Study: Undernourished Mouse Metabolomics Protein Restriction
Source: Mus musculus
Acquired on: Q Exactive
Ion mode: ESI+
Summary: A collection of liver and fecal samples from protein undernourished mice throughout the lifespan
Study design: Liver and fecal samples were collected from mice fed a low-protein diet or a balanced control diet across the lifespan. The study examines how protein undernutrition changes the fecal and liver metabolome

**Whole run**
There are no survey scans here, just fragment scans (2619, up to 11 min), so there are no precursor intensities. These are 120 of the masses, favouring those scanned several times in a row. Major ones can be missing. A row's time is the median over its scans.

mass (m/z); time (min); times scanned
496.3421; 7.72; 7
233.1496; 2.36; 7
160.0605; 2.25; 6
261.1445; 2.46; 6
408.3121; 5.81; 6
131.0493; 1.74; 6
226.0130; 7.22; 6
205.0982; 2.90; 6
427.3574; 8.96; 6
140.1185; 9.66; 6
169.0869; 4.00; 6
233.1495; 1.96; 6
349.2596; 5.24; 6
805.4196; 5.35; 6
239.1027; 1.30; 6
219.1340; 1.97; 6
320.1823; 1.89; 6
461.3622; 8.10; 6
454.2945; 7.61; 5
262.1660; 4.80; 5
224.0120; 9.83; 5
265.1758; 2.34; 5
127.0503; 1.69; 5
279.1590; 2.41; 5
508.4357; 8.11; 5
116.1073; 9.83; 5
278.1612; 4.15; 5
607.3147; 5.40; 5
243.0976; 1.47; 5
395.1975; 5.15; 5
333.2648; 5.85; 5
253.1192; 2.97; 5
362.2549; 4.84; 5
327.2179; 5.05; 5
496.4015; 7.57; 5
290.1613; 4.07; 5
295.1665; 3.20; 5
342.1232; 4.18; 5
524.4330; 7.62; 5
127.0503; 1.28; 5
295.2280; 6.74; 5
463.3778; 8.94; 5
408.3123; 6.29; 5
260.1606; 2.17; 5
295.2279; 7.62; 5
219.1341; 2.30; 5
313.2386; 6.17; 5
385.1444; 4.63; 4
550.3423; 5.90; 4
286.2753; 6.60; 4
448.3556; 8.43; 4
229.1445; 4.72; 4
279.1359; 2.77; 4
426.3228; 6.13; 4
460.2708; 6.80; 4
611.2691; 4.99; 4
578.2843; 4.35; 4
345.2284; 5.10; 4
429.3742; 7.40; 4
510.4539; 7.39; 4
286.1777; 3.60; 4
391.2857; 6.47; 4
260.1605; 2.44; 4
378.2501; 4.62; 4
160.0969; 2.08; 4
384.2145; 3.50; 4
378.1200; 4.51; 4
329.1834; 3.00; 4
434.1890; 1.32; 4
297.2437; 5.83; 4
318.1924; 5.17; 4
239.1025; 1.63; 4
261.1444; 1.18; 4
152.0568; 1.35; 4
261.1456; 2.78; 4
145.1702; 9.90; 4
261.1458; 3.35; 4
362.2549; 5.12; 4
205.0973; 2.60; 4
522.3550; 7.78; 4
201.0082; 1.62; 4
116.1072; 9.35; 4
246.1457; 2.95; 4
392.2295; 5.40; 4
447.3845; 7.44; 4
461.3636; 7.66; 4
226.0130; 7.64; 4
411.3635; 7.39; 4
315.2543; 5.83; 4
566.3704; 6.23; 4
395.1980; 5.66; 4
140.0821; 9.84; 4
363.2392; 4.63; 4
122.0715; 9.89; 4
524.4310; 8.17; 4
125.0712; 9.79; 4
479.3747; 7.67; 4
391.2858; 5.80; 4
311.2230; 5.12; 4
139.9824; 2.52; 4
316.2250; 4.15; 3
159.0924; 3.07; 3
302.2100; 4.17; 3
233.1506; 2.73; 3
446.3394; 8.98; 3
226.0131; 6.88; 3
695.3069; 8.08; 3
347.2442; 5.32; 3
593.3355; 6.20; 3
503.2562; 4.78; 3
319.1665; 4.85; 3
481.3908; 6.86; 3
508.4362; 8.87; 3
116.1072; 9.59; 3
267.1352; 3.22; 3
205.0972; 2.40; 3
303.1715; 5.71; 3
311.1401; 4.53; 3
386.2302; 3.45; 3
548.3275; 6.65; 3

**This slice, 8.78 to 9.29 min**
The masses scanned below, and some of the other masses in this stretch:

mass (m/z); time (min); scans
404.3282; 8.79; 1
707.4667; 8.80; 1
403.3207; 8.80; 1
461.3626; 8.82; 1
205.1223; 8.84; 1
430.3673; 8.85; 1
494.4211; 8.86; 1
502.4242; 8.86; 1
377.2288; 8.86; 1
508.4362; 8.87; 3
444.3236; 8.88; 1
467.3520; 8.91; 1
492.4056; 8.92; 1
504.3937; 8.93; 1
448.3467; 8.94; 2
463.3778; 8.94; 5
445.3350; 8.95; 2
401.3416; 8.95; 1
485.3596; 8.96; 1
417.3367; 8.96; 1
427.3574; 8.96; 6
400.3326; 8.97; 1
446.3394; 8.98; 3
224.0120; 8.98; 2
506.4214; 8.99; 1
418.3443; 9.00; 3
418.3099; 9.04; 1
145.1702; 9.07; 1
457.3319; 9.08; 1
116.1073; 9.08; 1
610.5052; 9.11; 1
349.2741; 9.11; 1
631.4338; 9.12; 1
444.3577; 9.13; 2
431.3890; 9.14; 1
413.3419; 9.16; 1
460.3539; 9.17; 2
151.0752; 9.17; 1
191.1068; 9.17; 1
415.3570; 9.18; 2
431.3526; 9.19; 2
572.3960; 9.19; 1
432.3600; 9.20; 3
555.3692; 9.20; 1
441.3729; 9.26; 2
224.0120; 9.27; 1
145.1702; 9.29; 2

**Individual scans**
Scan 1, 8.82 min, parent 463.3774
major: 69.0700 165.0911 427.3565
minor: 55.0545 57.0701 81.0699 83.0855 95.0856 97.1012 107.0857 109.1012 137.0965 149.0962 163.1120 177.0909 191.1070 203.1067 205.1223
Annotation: [M+H]+ of C29H50O4; a weak lead is Cc1c(C)c2c(c(C)c1O)CCC(C)(CCCC(C)CCCC(C)(O)CCCC(C)(C)O)O2 or something close to it. (p = 0.51).
Annotated peaks: m/z 55.0545 C4H7+ | m/z 57.0701 C4H9+ | m/z 69.0700 C5H9+ | m/z 81.0699 C6H9+ | m/z 83.0855 C6H11+ | m/z 95.0856 C7H11+ | m/z 97.1012 C7H13+ | m/z 107.0857 C8H11+ | m/z 109.1012 C8H13+ | m/z 137.0965 C9H13O+ | m/z 149.0962 C10H13O+ | m/z 163.1120 C11H15O+ | m/z 165.0911 C10H13O2+ | m/z 177.0909 C11H13O2+ | m/z 191.1070 C12H15O2+ | m/z 203.1067 C13H15O2+ | m/z 205.1223 C13H17O2+ | m/z 427.3565 C29H47O2+ (loss of 2 H2O)
Possible structures for C29H50O4 [M+H]+ (probability): 0.15 Cc1c(C)c2c(c(C)c1O)CCC(C)(CCCC(C)CCCC(C)(O)CCCC(C)(C)O)O2 | 0.05 Cc1c(C)c2c(c(C)c1O)CCC(C)(CCCC(C)CC(O)CC(C)CCCC(C)(C)O)O2 | 0.80 something else

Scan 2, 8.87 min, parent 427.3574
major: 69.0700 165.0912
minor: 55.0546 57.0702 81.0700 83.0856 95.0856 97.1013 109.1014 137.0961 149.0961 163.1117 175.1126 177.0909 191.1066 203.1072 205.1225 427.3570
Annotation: Appears at about the same time as scan 1, and the two masses fit one molecule, C29H50O4, as [M+H]+ there and [M+H-2H2O]+ here. So this ion is probably C29H47O2+.
Annotated peaks: m/z 55.0546 C4H7+ | m/z 57.0702 C4H9+ | m/z 69.0700 C5H9+ | m/z 81.0700 C6H9+ | m/z 83.0856 C6H11+ | m/z 95.0856 C7H11+ | m/z 97.1013 C7H13+ | m/z 109.1014 C8H13+ | m/z 137.0961 C9H13O+ | m/z 149.0961 C10H13O+ | m/z 163.1117 C11H15O+ | m/z 165.0912 C10H13O2+ | m/z 175.1126 C12H15O+ | m/z 177.0909 C11H13O2+ | m/z 191.1066 C12H15O2+ | m/z 203.1072 C13H15O2+ | m/z 205.1225 C13H17O2+ | m/z 427.3570 C29H47O2+ (precursor)
Possible structures for C29H46O2 [M+H]+ (probability): 0.49 CC(C)=CCCC(C)=CCCC(C)CCCC1(C)CCc2c(C)c(O)c(C)c(C)c2O1 | 0.51 something else

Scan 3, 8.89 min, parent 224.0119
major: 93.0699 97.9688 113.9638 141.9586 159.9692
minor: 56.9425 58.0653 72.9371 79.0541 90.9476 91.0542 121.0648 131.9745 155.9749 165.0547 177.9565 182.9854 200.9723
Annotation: Reads as inorganic or metal-containing ion. (p = 0.80)

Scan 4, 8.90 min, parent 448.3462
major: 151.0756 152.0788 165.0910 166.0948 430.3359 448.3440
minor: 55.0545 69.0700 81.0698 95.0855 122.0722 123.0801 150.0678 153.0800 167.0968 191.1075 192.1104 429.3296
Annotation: Ion formula probably C27H46NO4+. This scan alone may not settle the call. (p = 0.80).
Annotated peaks: m/z 55.0545 C4H7+ | m/z 69.0700 C5H9+ | m/z 81.0698 C6H9+ | m/z 95.0855 C7H11+ | m/z 123.0801 C8H11O+ | m/z 151.0756 C9H11O2+ | m/z 165.0910 C10H13O2+ | m/z 191.1075 C12H15O2+ | m/z 430.3359 C27H44NO3+ (loss of H2O) | m/z 448.3440 C27H46NO4+ (precursor)

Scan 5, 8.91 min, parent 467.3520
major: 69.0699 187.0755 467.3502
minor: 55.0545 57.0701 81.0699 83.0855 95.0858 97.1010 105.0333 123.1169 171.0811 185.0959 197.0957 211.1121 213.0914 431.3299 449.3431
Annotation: Ion C31H47O3+, likely [M+H]+ of C31H46O3; structure open. (p = 0.86).
Annotated peaks: m/z 55.0545 C4H7+ | m/z 57.0701 C4H9+ | m/z 69.0699 C5H9+ | m/z 81.0699 C6H9+ | m/z 83.0855 C6H11+ | m/z 95.0858 C7H11+ | m/z 97.1010 C7H13+ | m/z 105.0333 C7H5O+ | m/z 123.1169 C9H15+ | m/z 171.0811 C12H11O+ | m/z 185.0959 C13H13O+ | m/z 187.0755 C12H11O2+ | m/z 197.0957 C14H13O+ | m/z 211.1121 C15H15O+ | m/z 213.0914 C14H13O2+ | m/z 431.3299 C31H43O+ (loss of 2 H2O) | m/z 449.3431 C31H45O2+ (loss of H2O) | m/z 467.3502 C31H47O3+ (precursor)

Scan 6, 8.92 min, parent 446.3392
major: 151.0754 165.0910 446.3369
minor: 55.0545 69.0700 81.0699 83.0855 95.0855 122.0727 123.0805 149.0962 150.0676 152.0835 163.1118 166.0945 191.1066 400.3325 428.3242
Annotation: Formula candidates: C26H44N3O3+ 0.83. If right, neutral C26H43N3O3, [M+H]+. Under C26H44N3O3+: assigned product ions: 428.3242 C26H42N3O2+, 400.3325 C25H42N3O+, 191.1066 C12H15O2+, 165.0910 C10H13O2+, 163.1118 C11H15O+, 151.0754 C9H11O2+, 150.0676 C7H8N3O+, 149.0962 C10H13O+, 123.0805 C8H11O+, 95.0855 C7H11+, 83.0855 C6H11+, 81.0699 C6H9+, 69.0700 C5H9+, 55.0545 C4H7+.

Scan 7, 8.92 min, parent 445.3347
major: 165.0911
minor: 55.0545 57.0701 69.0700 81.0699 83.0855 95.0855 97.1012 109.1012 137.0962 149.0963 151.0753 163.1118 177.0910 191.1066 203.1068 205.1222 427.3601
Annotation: The ion is C28H45O4+. This scan alone may not settle the call. (p = 0.91).
Annotated peaks: m/z 55.0545 C4H7+ | m/z 57.0701 C4H9+ | m/z 69.0700 C5H9+ | m/z 81.0699 C6H9+ | m/z 83.0855 C6H11+ | m/z 95.0855 C7H11+ | m/z 97.1012 C7H13+ | m/z 109.1012 C8H13+ | m/z 137.0962 C9H13O+ | m/z 149.0963 C10H13O+ | m/z 151.0753 C9H11O2+ | m/z 163.1118 C11H15O+ | m/z 165.0911 C10H13O2+ | m/z 177.0910 C11H13O2+ | m/z 191.1066 C12H15O2+ | m/z 203.1068 C13H15O2+ | m/z 205.1222 C13H17O2+

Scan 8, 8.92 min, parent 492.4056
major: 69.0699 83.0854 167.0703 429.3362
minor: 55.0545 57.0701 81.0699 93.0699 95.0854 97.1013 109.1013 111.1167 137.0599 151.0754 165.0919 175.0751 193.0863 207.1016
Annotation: Ion C30H54NO4+, likely [M+NH4]+ of C30H50O4; structure open. (p = 0.76).
Annotated peaks: m/z 55.0545 C4H7+ | m/z 57.0701 C4H9+ | m/z 69.0699 C5H9+ | m/z 81.0699 C6H9+ | m/z 83.0854 C6H11+ | m/z 93.0699 C7H9+ | m/z 95.0854 C7H11+ | m/z 97.1013 C7H13+ | m/z 109.1013 C8H13+ | m/z 111.1167 C8H15+ | m/z 137.0599 C8H9O2+ | m/z 151.0754 C9H11O2+ | m/z 165.0919 C10H13O2+ | m/z 167.0703 C9H11O3+ | m/z 175.0751 C11H11O2+ | m/z 193.0863 C11H13O3+ | m/z 207.1016 C12H15O3+ | m/z 429.3362 C28H45O3+

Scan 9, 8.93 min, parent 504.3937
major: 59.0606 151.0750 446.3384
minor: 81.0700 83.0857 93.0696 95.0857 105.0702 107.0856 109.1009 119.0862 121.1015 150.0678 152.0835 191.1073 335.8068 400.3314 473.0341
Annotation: Small ions: 105.0702 C8H9+, 83.0857 C6H11+, 59.0606 C2H7N2+.

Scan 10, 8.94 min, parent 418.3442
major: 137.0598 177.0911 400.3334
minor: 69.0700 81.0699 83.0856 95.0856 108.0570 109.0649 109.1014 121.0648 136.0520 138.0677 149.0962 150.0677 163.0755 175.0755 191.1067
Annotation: Ion formula probably C27H45O3+. The selected precursor is its M+1 isotope peak. (p = 0.73)

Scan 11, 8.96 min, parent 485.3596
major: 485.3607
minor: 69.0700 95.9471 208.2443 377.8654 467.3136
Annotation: Appears at about the same time as scan 1, and together they fit one molecule, C29H50O4, as [M+H]+ there and [M+Na]+ here. So this ion is probably C29H50NaO4+.

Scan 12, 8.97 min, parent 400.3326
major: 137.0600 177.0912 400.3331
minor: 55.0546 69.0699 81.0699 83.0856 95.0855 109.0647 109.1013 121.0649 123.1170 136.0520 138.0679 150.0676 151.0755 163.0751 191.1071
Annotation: Ion formula probably C27H43O2+. The selected precursor is its M+1 isotope peak. (p = 0.64)

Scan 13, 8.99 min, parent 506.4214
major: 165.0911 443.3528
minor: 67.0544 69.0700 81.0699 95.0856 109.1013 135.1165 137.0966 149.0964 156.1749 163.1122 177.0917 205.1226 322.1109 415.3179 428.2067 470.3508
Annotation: Ion formula probably C31H56NO4+. (p = 0.62).
Annotated peaks: m/z 67.0544 C5H7+ | m/z 69.0700 C5H9+ | m/z 81.0699 C6H9+ | m/z 95.0856 C7H11+ | m/z 109.1013 C8H13+ | m/z 135.1165 C10H15+ | m/z 137.0966 C9H13O+ | m/z 149.0964 C10H13O+ | m/z 163.1122 C11H15O+ | m/z 165.0911 C10H13O2+ | m/z 177.0917 C11H13O2+ | m/z 205.1226 C13H17O2+ | m/z 443.3528 C29H47O3+
Possible structures for C31H52O4 [M+NH4]+ (probability): 0.16 CCOC(=O)C(C)CCCC(C)CCCC(C)CCCC1(C)CCc2c(C)c(O)c(C)c(C)c2O1 (in silico) | 0.84 something else

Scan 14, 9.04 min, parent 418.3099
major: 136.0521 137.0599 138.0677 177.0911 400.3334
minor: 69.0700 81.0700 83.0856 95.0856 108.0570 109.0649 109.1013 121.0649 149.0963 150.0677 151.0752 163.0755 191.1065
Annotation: Small ions: 83.0856 C6H11+, 81.0700 C6H9+, 69.0700 C5H9+.

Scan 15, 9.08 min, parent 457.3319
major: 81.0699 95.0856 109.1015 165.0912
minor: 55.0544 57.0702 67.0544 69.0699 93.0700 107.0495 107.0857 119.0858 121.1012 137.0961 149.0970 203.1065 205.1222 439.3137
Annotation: [M+H]+ of C29H44O4; a weak lead is CC(=CCCC(C)=CCCC1(C)CCc2c(C)c(O)c(C)c(C)c2O1)CCC=C(CO)CO or something close to it. (p = 0.50). Class: Prenol lipids.
Annotated peaks: m/z 55.0544 C4H7+ | m/z 57.0702 C4H9+ | m/z 67.0544 C5H7+ | m/z 69.0699 C5H9+ | m/z 81.0699 C6H9+ | m/z 93.0700 C7H9+ | m/z 95.0856 C7H11+ | m/z 107.0495 C7H7O+ | m/z 107.0857 C8H11+ | m/z 109.1015 C8H13+ | m/z 119.0858 C9H11+ | m/z 121.1012 C9H13+ | m/z 137.0961 C9H13O+ | m/z 149.0970 C10H13O+ | m/z 165.0912 C10H13O2+ | m/z 203.1065 C13H15O2+ | m/z 205.1222 C13H17O2+
Possible structures for C29H44O4 [M+H]+ (probability): 0.15 CC(=CCCC(C)=CCCC1(C)CCc2c(C)c(O)c(C)c(C)c2O1)CCC=C(CO)CO | 0.05 CC(=CCCC1(C)CCc2c(C)c(O)c(C)c(C)c2O1)CCC=C(C)CCCC(C)C(=O)O (in silico) | 0.80 something else

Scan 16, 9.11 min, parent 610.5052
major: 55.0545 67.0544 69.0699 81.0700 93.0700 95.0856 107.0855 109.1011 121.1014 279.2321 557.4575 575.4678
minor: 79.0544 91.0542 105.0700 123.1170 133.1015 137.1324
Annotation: A weak lead: FA 36:4;O4, C36H64O6, [M+NH4]+. (p = 0.50).
Annotated peaks: m/z 55.0545 C4H7+ | m/z 67.0544 C5H7+ | m/z 69.0699 C5H9+ | m/z 79.0544 C6H7+ | m/z 81.0700 C6H9+ | m/z 91.0542 C7H7+ | m/z 93.0700 C7H9+ | m/z 95.0856 C7H11+ | m/z 105.0700 C8H9+ | m/z 107.0855 C8H11+ | m/z 109.1011 C8H13+ | m/z 121.1014 C9H13+ | m/z 123.1170 C9H15+ | m/z 133.1015 C10H13+ | m/z 137.1324 C10H17+ | m/z 279.2321 C18H31O2+ | m/z 557.4575 C36H61O4+ (loss of 2 H2O + NH3) | m/z 575.4678 C36H63O5+ (loss of H2O + NH3)

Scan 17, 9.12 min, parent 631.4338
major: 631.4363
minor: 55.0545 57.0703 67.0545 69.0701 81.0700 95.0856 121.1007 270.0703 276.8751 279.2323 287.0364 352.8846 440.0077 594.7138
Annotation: Elutes with scan 16, and together they fit one molecule, C36H64O6, as [M+NH4]+ there and [M+K]+ here. The ion is then C36H64KO6+.
Annotated peaks: m/z 55.0545 C4H7+ | m/z 57.0703 C4H9+ | m/z 67.0545 C5H7+ | m/z 69.0701 C5H9+ | m/z 81.0700 C6H9+ | m/z 95.0856 C7H11+ | m/z 121.1007 C9H13+ | m/z 279.2323 C18H31O2+ | m/z 631.4363 C36H64KO6+ (precursor)

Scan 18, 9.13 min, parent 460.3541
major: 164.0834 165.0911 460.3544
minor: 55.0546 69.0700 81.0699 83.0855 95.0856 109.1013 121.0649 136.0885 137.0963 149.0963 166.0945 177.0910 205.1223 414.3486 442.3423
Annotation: Ion formula probably C29H47O4+. The selected precursor is its M+1 isotope peak. (p = 0.66)

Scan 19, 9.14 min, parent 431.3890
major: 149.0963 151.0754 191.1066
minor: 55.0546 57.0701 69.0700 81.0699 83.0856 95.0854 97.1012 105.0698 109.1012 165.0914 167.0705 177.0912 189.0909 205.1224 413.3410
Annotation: [M+H]+ of C29H50O2; probably alpha-Tocopherol, Cc1c(C)c2c(c(C)c1O)CCC(C)(CCCC(C)CCCC(C)CCCC(C)C)O2 or a near isomer. (p = 0.82).
Annotated peaks: m/z 55.0546 C4H7+ | m/z 57.0701 C4H9+ | m/z 69.0700 C5H9+ | m/z 81.0699 C6H9+ | m/z 83.0856 C6H11+ | m/z 95.0854 C7H11+ | m/z 97.1012 C7H13+ | m/z 105.0698 C8H9+ | m/z 109.1012 C8H13+ | m/z 149.0963 C10H13O+ | m/z 151.0754 C9H11O2+ | m/z 165.0914 C10H13O2+ | m/z 177.0912 C11H13O2+ | m/z 191.1066 C12H15O2+ | m/z 205.1224 C13H17O2+
Possible structures for C29H50O2 [M+H]+ (probability): 0.23 alpha-Tocopherol, Cc1c(C)c2c(c(C)c1O)CCC(C)(CCCC(C)CCCC(C)CCCC(C)C)O2 | 0.08 CCc1c(O)cc(C)c2c1CCC(C)(CCCC(C)CCCC(C)CCCC(C)C)O2 | 0.08 2-hexadecyl-2,5,7,8-tetramethyl-3,4-dihydrochromen-6-ol, CCCCCCCCCCCCCCCCC1(C)CCc2c(C)c(O)c(C)c(C)c2O1 | 0.06 CCC(CCCC(C)CCCC(C)C)CCC1(C)CCc2c(C)c(O)c(C)c(C)c2O1 | 0.55 something else

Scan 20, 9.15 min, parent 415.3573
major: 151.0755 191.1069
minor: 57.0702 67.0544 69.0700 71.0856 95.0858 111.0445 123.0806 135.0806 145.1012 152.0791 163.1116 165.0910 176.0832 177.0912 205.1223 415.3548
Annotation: Ion formula probably C28H47O2+. (p = 0.87).
Annotated peaks: m/z 95.0858 C7H11+ | m/z 123.0806 C8H11O+ | m/z 151.0755 C9H11O2+ | m/z 177.0912 C11H13O2+ | m/z 191.1069 C12H15O2+ | m/z 205.1223 C13H17O2+ | m/z 415.3548 C28H47O2+ (precursor)
Possible structures for C28H46O2 [M+H]+ (probability): 0.28 CC(C)=CCCC(C)CCCC(C)CCCC1(C)CCc2cc(O)c(C)c(C)c2O1 | 0.13 CC(C)=CCCC(C)CCCC(C)CCCC1(C)CCc2c(C)c(O)cc(C)c2O1 | 0.59 something else

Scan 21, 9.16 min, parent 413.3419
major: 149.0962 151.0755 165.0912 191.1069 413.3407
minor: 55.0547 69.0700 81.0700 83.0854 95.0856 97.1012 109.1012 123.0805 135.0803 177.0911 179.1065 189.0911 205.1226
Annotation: [M+H]+ of C28H44O2; a weak lead is CC(C)=CCCC(C)CCCC(C)=CCCC1(C)CCc2cc(O)c(C)c(C)c2O1 or something close to it. (p = 0.52).
Annotated peaks: m/z 55.0547 C4H7+ | m/z 69.0700 C5H9+ | m/z 81.0700 C6H9+ | m/z 83.0854 C6H11+ | m/z 95.0856 C7H11+ | m/z 97.1012 C7H13+ | m/z 109.1012 C8H13+ | m/z 123.0805 C8H11O+ | m/z 135.0803 C9H11O+ | m/z 149.0962 C10H13O+ | m/z 151.0755 C9H11O2+ | m/z 165.0912 C10H13O2+ | m/z 177.0911 C11H13O2+ | m/z 179.1065 C11H15O2+ | m/z 189.0911 C12H13O2+ | m/z 191.1069 C12H15O2+ | m/z 205.1226 C13H17O2+ | m/z 413.3407 C28H45O2+ (precursor)
Possible structures for C28H44O2 [M+H]+ (probability): 0.37 CC(C)=CCCC(C)CCCC(C)=CCCC1(C)CCc2cc(O)c(C)c(C)c2O1 | 0.20 CC(=CCCC1(C)CCc2c(C)c(O)cc(C)c2O1)CCC=C(C)CCCC(C)C | 0.03 C=CC(C(C)CCC=C(C)CCCC(C)C)C1(C)CCc2c(C)c(O)cc(C)c2O1 | 0.40 something else

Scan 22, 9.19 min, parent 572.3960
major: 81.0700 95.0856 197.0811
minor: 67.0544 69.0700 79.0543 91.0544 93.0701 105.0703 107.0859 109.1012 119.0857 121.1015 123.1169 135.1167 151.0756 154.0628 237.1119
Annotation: Ion C34H54NO6+, likely [M+NH4]+ of C34H50O6; structure open. (p = 0.82).
Annotated peaks: m/z 67.0544 C5H7+ | m/z 69.0700 C5H9+ | m/z 79.0543 C6H7+ | m/z 81.0700 C6H9+ | m/z 91.0544 C7H7+ | m/z 93.0701 C7H9+ | m/z 95.0856 C7H11+ | m/z 105.0703 C8H9+ | m/z 107.0859 C8H11+ | m/z 109.1012 C8H13+ | m/z 119.0857 C9H11+ | m/z 121.1015 C9H13+ | m/z 123.1169 C9H15+ | m/z 135.1167 C10H15+ | m/z 151.0756 C9H11O2+ | m/z 197.0811 C10H13O4+ | m/z 237.1119 C13H17O4+

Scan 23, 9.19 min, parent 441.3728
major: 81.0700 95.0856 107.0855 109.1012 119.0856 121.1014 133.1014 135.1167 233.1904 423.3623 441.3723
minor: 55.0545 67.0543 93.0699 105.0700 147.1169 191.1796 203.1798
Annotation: The ion is C30H49O2+. (p = 1.00).
Annotated peaks: m/z 55.0545 C4H7+ | m/z 67.0543 C5H7+ | m/z 81.0700 C6H9+ | m/z 93.0699 C7H9+ | m/z 95.0856 C7H11+ | m/z 105.0700 C8H9+ | m/z 107.0855 C8H11+ | m/z 109.1012 C8H13+ | m/z 119.0856 C9H11+ | m/z 121.1014 C9H13+ | m/z 133.1014 C10H13+ | m/z 135.1167 C10H15+ | m/z 147.1169 C11H15+ | m/z 191.1796 C14H23+ | m/z 203.1798 C15H23+ | m/z 233.1904 C16H25O+ | m/z 423.3623 C30H47O+ (loss of H2O) | m/z 441.3723 C30H49O2+ (precursor)

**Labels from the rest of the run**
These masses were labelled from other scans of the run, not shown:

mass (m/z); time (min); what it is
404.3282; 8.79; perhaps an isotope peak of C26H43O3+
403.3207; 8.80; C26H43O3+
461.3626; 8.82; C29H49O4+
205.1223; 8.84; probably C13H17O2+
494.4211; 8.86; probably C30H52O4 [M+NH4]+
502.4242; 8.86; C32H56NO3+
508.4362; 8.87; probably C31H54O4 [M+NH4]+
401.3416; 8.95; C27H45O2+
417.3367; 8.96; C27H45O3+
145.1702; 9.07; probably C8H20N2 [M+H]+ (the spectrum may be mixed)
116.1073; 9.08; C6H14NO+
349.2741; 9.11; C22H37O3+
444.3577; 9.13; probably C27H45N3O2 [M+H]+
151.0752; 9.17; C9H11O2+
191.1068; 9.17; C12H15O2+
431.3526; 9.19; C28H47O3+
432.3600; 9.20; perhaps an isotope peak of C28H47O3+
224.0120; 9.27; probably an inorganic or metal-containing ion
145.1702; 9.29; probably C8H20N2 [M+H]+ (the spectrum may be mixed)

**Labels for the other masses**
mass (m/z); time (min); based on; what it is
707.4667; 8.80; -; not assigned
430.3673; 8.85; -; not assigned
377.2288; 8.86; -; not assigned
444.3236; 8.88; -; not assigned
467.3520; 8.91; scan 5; probably C31H46O3 [M+H]+
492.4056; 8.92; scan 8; probably C30H50O4 [M+NH4]+
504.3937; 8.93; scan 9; not assigned
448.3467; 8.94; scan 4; tentatively C27H46NO4+
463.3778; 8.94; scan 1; tentatively Cc1c(C)c2c(c(C)c1O)CCC(C)(CCCC(C)CCCC(C)(O)CCCC(C)(C)O)O2 or an isomer, C29H50O4 [M+H]+
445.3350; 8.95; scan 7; probably C28H45O4+
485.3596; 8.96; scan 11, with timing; probably [M+Na]+ of the molecule that gives 463.3778 (C29H50O4)
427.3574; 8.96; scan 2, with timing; probably [M+H-2H2O]+ of the molecule that gives 463.3778 (C29H50O4)
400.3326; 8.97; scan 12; perhaps an isotope peak of C27H43O2+
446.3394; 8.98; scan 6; not assigned
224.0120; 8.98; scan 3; probably an inorganic or metal-containing ion
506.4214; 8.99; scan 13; tentatively C31H56NO4+
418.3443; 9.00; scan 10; perhaps an isotope peak of C27H45O3+
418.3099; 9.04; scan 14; not assigned
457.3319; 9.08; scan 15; tentatively CC(=CCCC(C)=CCCC1(C)CCc2c(C)c(O)c(C)c(C)c2O1)CCC=C(CO)CO or an isomer, C29H44O4 [M+H]+
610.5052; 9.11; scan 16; tentatively FA 36:4;O4, C36H64O6 [M+NH4]+
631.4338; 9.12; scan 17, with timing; probably [M+K]+ of the molecule that gives 610.5052 (tentatively FA 36:4;O4)
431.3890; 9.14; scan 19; likely alpha-Tocopherol or an isomer, C29H50O2 [M+H]+
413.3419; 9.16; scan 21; tentatively CC(C)=CCCC(C)CCCC(C)=CCCC1(C)CCc2cc(O)c(C)c(C)c2O1 or an isomer, C28H44O2 [M+H]+
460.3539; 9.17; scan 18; perhaps an isotope peak of C29H47O4+
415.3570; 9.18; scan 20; tentatively C28H47O2+
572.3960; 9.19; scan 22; probably C34H50O6 [M+NH4]+
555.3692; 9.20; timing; probably [M+H]+ of the molecule that gives 572.3960 (C34H50O6)
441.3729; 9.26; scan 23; C30H49O2+

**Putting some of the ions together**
- At 8.94 min, 3 masses probably come from one molecule, tentatively Cc1c(C)c2c(c(C)c1O)CCC(C)(CCCC(C)CCCC(C)(O)CCCC(C)(C)O)O2 or an isomer (C29H50O4): 463.3778 [M+H]+, 485.3596 [M+Na]+ and 427.3574 [M+H-2H2O]+.
- At 9.11 min, 2 masses probably come from one molecule, tentatively FA 36:4;O4 (C36H64O6): 610.5052 [M+NH4]+ and 631.4338 [M+K]+.
- At 9.19 min, 2 masses probably come from one molecule, C34H50O6: 572.3960 [M+NH4]+ and 555.3692 [M+H]+.